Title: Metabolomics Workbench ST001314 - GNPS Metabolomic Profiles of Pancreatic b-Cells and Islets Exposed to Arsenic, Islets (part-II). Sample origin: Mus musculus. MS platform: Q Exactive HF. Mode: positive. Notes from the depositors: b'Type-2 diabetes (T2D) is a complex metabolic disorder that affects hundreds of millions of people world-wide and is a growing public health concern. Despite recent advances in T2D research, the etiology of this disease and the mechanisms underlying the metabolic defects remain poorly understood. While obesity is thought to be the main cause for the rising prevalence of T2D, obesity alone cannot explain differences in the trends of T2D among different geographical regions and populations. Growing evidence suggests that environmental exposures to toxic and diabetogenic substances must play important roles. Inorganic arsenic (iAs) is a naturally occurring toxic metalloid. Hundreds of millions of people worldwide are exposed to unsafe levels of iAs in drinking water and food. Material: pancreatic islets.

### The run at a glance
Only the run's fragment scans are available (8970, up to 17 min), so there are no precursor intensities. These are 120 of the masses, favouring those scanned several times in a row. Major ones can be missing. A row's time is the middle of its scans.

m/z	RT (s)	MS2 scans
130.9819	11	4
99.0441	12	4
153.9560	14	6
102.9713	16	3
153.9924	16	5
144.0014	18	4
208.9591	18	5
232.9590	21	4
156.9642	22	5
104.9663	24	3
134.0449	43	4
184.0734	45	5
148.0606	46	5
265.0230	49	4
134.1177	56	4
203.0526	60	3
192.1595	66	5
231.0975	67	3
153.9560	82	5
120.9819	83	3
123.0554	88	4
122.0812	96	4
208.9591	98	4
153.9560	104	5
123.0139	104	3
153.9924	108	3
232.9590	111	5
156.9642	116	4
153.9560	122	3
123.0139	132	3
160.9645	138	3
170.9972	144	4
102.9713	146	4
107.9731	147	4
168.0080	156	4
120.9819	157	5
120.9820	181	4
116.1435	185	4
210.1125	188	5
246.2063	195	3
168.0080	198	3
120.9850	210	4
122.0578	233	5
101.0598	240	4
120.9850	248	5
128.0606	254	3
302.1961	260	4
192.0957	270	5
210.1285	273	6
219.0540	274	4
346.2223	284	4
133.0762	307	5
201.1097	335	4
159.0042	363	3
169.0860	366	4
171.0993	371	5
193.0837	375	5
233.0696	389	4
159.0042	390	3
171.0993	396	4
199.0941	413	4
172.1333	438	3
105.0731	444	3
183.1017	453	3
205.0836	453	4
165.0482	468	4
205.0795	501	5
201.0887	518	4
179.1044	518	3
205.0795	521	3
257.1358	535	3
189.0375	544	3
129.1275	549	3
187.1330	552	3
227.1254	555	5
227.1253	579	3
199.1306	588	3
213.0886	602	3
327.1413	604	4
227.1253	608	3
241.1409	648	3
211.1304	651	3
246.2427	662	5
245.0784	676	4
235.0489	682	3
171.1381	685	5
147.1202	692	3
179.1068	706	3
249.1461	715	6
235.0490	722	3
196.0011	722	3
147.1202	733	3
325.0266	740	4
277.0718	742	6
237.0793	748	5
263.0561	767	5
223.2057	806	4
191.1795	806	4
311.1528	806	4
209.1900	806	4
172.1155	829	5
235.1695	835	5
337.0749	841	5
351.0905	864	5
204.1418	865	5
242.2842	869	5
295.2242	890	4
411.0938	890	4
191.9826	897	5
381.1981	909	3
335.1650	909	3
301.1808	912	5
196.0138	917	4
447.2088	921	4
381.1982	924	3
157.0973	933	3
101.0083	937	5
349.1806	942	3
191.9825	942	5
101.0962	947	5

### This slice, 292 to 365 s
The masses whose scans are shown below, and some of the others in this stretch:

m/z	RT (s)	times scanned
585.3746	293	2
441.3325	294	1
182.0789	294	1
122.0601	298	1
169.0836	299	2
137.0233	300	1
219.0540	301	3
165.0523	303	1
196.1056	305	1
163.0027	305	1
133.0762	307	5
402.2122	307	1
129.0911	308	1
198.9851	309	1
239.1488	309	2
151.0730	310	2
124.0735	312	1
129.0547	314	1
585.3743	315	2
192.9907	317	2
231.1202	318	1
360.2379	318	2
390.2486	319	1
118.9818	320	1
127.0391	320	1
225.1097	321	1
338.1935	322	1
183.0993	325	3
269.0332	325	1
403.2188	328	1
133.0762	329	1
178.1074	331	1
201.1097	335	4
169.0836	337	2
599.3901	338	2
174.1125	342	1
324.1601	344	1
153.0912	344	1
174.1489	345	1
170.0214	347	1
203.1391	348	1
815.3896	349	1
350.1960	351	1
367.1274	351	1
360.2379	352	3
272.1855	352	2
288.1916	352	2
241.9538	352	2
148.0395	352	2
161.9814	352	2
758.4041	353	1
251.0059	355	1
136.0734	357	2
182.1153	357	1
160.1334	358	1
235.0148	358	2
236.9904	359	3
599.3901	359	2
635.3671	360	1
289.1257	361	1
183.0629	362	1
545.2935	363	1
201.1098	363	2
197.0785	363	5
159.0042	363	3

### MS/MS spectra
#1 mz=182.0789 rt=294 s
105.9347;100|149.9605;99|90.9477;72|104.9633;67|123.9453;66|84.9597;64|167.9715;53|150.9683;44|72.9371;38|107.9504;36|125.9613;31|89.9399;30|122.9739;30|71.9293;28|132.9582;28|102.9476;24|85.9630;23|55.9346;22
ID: Likely inorganic or metal-containing ion. Estimated probability 0.80.

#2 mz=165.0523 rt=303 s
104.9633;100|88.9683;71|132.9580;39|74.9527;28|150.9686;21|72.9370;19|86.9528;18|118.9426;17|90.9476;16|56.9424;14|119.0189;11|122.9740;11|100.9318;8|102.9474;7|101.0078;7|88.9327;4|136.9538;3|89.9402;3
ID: Likely inorganic or metal-containing ion. Estimated probability 0.80.

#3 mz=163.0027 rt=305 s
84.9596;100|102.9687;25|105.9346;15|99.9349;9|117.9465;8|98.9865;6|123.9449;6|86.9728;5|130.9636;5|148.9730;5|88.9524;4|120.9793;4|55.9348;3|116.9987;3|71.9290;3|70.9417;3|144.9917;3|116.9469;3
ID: Likely inorganic or metal-containing ion. Estimated probability 0.80.

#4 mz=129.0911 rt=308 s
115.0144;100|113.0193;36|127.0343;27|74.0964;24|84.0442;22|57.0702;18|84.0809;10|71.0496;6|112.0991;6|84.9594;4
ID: Best ion formula, uncertain: C7H13O2+. Some main peaks are unassigned, so the spectrum may be mixed.

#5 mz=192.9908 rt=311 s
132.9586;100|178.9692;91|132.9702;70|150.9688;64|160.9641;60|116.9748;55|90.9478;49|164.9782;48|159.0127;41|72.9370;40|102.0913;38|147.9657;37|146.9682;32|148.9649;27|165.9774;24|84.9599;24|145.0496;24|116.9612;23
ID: Likely inorganic or metal-containing ion. Estimated probability 0.80.

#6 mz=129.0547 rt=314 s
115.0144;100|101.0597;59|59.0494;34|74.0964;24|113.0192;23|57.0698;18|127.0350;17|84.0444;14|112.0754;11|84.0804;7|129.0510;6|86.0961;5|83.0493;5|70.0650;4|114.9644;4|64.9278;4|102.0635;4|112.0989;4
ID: Best ion formula, uncertain: C6H9O3+. Some main peaks are unassigned, so the spectrum may be mixed.

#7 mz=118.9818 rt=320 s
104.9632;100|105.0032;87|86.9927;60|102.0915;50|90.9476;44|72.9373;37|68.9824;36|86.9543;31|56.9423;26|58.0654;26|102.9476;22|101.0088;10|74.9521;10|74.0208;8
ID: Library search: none. No formula scored well.

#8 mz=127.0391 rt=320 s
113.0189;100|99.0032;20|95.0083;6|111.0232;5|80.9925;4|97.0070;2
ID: Best ion formula, uncertain: C6H7O3+. Some main peaks are unassigned, so the spectrum may be mixed.

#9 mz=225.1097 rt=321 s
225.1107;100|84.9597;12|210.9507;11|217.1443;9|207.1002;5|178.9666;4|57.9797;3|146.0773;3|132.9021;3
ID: Ion formula C10H18NaO4+; adduct and structure open. This scan alone may not settle the call.

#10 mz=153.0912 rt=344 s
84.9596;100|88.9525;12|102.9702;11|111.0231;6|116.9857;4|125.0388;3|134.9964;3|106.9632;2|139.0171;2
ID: Best ion formula, uncertain: C9H13O2+. This spectrum alone may not be enough to confirm it. Some main peaks are unassigned, so the spectrum may be mixed.

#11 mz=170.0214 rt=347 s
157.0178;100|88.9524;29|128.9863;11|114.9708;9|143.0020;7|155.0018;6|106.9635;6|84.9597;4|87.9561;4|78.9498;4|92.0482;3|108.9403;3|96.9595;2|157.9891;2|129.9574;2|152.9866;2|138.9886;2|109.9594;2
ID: Likely inorganic or metal-containing ion. Estimated probability 0.80.

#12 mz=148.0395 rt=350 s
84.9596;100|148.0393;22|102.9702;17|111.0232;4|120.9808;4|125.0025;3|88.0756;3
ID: Likely calcium adduct ion: CaC2H10N3O2+. Estimated probability 0.51.

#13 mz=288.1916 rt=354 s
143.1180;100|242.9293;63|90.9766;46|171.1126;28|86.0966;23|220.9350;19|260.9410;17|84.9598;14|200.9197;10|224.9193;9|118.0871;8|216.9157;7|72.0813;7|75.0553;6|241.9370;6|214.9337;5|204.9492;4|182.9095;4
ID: C13H26N3O4+; most likely C13H25N3O4 as [M+H]+. No structure assigned. Some main peaks are unassigned, so the spectrum may be mixed.

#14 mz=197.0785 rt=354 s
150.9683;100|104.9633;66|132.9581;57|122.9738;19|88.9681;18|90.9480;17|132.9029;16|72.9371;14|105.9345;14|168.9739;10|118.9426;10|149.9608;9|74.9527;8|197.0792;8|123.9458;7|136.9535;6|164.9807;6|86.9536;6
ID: Likely inorganic or metal-containing ion. Estimated probability 0.80.

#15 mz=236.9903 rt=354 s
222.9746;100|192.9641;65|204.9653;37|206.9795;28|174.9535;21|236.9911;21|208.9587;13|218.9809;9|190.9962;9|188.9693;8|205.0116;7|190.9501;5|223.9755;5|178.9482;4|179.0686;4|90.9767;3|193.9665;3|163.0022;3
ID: Likely inorganic or metal-containing ion. Estimated probability 0.80.

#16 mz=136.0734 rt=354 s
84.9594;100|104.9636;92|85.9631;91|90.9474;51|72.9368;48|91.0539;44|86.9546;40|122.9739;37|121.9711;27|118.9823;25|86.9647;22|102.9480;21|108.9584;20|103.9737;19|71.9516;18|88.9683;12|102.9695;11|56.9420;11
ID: Likely inorganic or metal-containing ion. Estimated probability 0.80.

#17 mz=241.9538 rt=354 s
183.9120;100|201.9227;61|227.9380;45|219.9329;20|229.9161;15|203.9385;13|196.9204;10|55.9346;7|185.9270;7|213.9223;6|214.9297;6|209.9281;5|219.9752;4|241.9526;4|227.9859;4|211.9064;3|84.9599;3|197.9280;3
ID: Likely inorganic or metal-containing ion. Estimated probability 0.80.

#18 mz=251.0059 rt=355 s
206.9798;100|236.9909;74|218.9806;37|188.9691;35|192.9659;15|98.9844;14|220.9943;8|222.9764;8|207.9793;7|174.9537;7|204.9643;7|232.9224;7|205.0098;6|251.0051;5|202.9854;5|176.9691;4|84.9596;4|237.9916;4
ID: Likely inorganic or metal-containing ion. Estimated probability 0.80.

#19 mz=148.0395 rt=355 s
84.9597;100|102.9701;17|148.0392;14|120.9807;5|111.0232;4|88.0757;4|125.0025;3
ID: Likely calcium adduct ion: CaC2H10N3O2+. Estimated probability 0.51.

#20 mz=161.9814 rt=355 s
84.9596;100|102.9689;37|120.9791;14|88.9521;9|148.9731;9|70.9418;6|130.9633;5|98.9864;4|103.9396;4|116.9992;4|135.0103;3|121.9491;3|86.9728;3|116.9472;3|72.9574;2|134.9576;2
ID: Likely inorganic or metal-containing ion. Estimated probability 0.80.

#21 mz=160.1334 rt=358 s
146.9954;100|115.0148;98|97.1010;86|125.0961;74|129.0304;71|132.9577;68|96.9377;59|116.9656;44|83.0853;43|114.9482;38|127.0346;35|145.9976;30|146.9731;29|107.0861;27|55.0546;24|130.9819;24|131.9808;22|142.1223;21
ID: Best ion formula, uncertain: C8H18NO2+. This scan alone may not settle the call. Some main peaks are unassigned, so the spectrum may be mixed.

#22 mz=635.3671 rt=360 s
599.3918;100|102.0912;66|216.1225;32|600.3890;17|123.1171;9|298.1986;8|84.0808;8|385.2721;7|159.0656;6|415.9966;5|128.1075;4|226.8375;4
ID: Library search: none. No formula scored well.

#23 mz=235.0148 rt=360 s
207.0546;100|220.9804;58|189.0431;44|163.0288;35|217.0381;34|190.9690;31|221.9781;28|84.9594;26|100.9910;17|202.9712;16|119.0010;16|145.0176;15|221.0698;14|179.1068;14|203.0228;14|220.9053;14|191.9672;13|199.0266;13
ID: Best ion formula, uncertain: C8H8N2NaO3S+. Another ion of the same compound would help confirm this.

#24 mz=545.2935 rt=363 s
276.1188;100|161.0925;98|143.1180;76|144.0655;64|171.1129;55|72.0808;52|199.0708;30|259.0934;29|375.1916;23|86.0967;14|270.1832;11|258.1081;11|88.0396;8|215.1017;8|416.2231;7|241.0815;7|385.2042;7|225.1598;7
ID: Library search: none. No formula scored well.

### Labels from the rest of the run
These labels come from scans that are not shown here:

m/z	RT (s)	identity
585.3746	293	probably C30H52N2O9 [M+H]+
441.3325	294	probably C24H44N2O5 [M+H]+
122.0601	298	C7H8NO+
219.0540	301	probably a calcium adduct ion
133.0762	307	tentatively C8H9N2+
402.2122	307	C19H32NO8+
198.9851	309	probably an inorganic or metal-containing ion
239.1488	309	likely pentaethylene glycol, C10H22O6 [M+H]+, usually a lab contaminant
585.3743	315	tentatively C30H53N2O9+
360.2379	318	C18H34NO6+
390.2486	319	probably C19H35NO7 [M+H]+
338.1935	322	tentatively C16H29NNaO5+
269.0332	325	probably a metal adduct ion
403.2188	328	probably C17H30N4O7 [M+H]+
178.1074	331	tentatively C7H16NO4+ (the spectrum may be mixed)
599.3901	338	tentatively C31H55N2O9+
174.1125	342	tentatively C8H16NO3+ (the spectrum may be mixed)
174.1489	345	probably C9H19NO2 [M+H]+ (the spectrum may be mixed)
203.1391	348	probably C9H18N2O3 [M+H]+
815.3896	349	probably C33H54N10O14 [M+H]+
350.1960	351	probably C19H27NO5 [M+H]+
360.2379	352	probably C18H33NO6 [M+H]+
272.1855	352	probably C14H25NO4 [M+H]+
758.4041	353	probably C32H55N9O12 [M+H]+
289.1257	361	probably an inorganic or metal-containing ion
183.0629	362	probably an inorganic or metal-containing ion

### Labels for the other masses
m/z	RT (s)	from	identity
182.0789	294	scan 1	probably an inorganic or metal-containing ion
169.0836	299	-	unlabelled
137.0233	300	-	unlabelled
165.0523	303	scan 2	probably an inorganic or metal-containing ion
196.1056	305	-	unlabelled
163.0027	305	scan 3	probably an inorganic or metal-containing ion
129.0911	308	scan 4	tentatively C7H13O2+ (the spectrum may be mixed)
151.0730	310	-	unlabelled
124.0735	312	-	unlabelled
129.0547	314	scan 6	tentatively C6H9O3+ (the spectrum may be mixed)
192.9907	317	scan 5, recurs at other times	probably an inorganic or metal-containing ion (perhaps background, or a peak's tail)
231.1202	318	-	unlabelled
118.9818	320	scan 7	unlabelled
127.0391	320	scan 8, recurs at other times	tentatively C6H7O3+ (the spectrum may be mixed) (perhaps background, or a peak's tail)
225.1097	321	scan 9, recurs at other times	probably C10H18NaO4+ (perhaps background, or a peak's tail)
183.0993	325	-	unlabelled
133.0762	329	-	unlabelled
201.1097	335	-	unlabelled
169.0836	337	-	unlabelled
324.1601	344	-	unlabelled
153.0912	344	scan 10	tentatively C9H13O2+ (the spectrum may be mixed)
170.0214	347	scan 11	probably an inorganic or metal-containing ion
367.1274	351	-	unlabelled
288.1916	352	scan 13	probably C13H25N3O4 [M+H]+ (the spectrum may be mixed)
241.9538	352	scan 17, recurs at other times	probably an inorganic or metal-containing ion (perhaps background, or a peak's tail)
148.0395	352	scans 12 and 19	probably a calcium adduct ion
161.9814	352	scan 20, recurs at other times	probably an inorganic or metal-containing ion (perhaps background, or a peak's tail)
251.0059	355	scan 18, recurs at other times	probably an inorganic or metal-containing ion (perhaps background, or a peak's tail)
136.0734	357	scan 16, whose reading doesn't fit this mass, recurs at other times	unlabelled (perhaps background, or a peak's tail)
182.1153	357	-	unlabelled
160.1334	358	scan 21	tentatively C8H18NO2+ (the spectrum may be mixed)
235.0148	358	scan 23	tentatively C8H8N2NaO3S+
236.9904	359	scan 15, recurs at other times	probably an inorganic or metal-containing ion (perhaps background, or a peak's tail)
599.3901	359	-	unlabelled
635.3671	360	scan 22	unlabelled
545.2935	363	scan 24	unlabelled
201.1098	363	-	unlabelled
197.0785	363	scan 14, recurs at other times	probably an inorganic or metal-containing ion (perhaps background, or a peak's tail)
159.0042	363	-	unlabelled